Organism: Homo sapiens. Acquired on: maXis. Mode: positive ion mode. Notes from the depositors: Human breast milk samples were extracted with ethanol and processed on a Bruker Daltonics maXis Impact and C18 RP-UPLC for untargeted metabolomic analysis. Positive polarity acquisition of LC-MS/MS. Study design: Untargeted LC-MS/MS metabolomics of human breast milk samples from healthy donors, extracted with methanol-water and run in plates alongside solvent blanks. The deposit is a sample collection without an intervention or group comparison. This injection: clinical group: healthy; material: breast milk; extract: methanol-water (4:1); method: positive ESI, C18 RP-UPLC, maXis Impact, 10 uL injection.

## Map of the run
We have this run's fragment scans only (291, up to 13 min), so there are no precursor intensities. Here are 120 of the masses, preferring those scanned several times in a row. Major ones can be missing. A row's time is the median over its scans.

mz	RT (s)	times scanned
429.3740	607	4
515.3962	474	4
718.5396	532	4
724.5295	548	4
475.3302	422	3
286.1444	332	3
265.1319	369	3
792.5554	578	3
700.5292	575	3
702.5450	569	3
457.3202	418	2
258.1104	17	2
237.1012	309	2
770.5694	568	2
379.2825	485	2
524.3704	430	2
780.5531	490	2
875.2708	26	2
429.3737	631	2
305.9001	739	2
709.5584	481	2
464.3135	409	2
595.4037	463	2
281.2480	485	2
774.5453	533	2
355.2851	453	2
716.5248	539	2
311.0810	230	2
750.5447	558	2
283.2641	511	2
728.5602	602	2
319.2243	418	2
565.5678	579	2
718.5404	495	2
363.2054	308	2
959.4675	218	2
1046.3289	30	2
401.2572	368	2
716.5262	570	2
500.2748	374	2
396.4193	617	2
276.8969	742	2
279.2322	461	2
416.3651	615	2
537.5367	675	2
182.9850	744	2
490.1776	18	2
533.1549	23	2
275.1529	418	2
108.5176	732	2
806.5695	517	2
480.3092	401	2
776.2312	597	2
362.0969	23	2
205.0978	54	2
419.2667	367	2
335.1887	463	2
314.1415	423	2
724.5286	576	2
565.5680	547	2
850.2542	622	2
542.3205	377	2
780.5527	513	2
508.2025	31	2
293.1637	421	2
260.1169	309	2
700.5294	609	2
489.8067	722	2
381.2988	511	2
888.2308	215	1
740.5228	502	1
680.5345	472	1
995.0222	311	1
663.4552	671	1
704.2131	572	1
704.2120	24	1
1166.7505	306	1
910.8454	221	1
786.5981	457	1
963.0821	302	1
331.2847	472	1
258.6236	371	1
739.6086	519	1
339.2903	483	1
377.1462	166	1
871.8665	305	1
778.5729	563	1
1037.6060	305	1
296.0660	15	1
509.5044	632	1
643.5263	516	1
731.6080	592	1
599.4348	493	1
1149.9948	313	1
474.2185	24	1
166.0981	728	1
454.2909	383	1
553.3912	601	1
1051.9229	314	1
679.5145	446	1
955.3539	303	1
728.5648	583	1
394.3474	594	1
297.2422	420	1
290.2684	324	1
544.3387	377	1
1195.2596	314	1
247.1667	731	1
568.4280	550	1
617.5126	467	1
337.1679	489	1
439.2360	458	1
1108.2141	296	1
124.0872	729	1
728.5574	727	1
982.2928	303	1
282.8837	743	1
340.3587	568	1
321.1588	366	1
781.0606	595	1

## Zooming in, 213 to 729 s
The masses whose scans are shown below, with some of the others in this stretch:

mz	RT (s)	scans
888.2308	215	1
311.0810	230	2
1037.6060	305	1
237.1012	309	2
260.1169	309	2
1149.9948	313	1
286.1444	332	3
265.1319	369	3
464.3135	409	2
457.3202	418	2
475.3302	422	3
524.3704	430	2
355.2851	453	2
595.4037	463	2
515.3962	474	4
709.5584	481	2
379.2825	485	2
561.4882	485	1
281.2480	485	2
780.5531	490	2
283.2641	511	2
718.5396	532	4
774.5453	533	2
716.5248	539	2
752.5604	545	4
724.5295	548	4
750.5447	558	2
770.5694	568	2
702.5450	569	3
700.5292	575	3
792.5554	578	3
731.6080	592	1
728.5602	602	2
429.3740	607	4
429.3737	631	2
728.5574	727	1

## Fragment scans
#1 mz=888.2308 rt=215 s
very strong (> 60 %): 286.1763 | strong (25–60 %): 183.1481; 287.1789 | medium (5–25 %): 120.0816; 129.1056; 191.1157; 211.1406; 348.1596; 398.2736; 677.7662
Small ions: 120.0816 C8H10N+. No confident formula. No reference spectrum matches.

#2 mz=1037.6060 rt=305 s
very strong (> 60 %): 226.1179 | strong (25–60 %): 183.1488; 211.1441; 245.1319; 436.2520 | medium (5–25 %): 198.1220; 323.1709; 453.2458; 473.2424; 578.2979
No confident formula. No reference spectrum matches.

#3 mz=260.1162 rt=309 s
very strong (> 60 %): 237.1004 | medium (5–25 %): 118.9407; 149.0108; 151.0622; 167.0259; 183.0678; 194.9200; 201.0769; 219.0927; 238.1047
Reads as metal adduct ion. A better scan would help confirm this.

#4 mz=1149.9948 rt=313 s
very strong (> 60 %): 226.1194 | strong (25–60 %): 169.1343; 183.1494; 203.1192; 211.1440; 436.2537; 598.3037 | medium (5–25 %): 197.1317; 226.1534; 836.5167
Small ions: 169.1343 C9H17N2O+. No confident formula. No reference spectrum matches.

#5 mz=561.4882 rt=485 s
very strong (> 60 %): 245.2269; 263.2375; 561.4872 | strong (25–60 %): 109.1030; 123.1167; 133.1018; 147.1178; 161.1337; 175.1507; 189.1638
Ion formula C36H65O4+; adduct and structure open. Likely class: Fatty Acyls.
Peak assignments: 561.4872 precursor; 263.2375 C18H31O+; 245.2269 C18H29+; 189.1638 C14H21+; 147.1178 C11H15+; 133.1018 C10H13+; 123.1167 C9H15+

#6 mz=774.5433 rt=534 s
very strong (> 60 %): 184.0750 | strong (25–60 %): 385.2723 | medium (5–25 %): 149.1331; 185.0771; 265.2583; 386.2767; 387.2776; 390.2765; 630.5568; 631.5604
Ion formula C45H77NO7P+; adduct and structure open.
Peak assignments: 630.5568 C41H74O4+•; 390.2765 C20H41NO4P+; 184.0750 C12H10NO+; 149.1331 C11H17+

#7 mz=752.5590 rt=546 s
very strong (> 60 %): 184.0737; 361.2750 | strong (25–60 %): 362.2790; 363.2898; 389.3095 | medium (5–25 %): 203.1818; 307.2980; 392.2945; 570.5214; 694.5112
Ion formula C43H79NO7P+; adduct and structure open. Likely class: Glycerophospholipids.
Peak assignments: 389.3095 C28H39N+•; 363.2898 C23H39O3+; 361.2750 C23H37O3+; 307.2980 C21H39O+; 184.0737 C5H15NO4P+

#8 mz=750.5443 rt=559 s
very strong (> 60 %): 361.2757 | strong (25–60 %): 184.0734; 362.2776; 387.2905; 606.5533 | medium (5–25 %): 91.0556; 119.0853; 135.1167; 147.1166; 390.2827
Ion C43H77NO7P+, likely [M+H]+ of C43H76NO7P; structure open. Likely class: Glycerophospholipids.
Peak assignments: 387.2905 C25H39O3+; 184.0734 C5H15NO4P+; 147.1166 C11H15+; 135.1167 C10H15+; 119.0853 C9H11+

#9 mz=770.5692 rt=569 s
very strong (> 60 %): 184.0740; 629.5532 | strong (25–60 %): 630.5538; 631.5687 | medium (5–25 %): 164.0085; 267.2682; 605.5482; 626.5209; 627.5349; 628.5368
Ion formula C43H81NO8P+; adduct and structure open. Likely class: Glycerophospholipids.
Peak assignments: 631.5687 C41H75O4+; 629.5532 C41H73O4+; 627.5349 C41H71O4+; 605.5482 C39H73O4+; 267.2682 C18H35O+; 184.0740 C5H15NO4P+

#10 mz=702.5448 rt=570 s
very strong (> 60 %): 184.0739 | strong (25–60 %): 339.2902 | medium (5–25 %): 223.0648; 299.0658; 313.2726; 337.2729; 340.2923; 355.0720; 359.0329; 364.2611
Tentative composition C39H77NO7P+. Likely class: Glycerophospholipids.
Peak assignments: 364.2611 C18H39NO4P+; 339.2902 C21H39O3+; 337.2729 C21H37O3+; 313.2726 C19H37O3+; 184.0739 C5H15NO4P+

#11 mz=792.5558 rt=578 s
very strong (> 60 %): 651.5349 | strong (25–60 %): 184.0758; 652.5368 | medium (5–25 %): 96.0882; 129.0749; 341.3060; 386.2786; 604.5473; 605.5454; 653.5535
Ion formula C45H79NO8P+; adduct and structure open.
Peak assignments: 653.5535 C43H73O4+; 651.5349 C43H71O4+; 604.5473 C42H70NO+; 341.3060 C21H41O3+; 184.0758 C12H10NO+

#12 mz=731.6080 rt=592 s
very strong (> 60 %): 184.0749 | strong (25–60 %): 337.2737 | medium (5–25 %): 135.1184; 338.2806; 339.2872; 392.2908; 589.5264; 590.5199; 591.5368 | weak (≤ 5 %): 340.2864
Tentative composition C41H84N2O6P+. A better scan would help confirm this.
Peak assignments: 392.2908 C20H43NO4P+; 338.2806 C17H41NO3P+; 337.2737 C21H37O3+; 184.0749 C12H10NO+

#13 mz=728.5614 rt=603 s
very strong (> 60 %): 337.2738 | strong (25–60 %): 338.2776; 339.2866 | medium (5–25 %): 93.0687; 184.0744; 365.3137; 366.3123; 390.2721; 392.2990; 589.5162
Tentative composition C41H79NO7P+. Likely class: Glycerophospholipids.
Peak assignments: 589.5162 C38H69O4+; 366.3123 C19H45NO3P+; 337.2738 C21H37O3+

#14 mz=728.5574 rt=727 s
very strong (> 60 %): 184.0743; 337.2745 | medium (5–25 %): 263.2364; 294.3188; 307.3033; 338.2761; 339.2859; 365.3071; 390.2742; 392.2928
Tentative composition C41H79NO7P+. A better scan would help confirm this.

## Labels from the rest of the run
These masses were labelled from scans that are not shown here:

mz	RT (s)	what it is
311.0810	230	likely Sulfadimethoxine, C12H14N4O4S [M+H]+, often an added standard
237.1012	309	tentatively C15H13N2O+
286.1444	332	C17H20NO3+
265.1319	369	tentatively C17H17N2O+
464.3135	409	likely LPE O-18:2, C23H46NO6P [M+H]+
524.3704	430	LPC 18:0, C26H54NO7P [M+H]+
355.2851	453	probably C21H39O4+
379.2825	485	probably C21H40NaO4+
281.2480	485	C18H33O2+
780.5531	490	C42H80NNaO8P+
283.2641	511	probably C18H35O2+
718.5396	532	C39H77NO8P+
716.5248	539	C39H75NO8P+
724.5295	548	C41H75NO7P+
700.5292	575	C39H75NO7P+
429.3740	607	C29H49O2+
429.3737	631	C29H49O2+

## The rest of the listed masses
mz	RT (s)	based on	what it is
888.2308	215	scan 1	unlabelled
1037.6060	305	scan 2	unlabelled
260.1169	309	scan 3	probably a metal adduct ion
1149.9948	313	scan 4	unlabelled
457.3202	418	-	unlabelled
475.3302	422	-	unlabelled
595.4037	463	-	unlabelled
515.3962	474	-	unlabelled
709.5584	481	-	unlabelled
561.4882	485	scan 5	C36H65O4+
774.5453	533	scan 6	C45H77NO7P+
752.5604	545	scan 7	C43H79NO7P+
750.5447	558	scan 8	probably C43H76NO7P [M+H]+
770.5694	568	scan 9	C43H81NO8P+
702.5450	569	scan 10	tentatively C39H77NO7P+
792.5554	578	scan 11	C45H79NO8P+
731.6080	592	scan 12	tentatively C41H84N2O6P+
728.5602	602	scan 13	tentatively C41H79NO7P+
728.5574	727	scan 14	tentatively C41H79NO7P+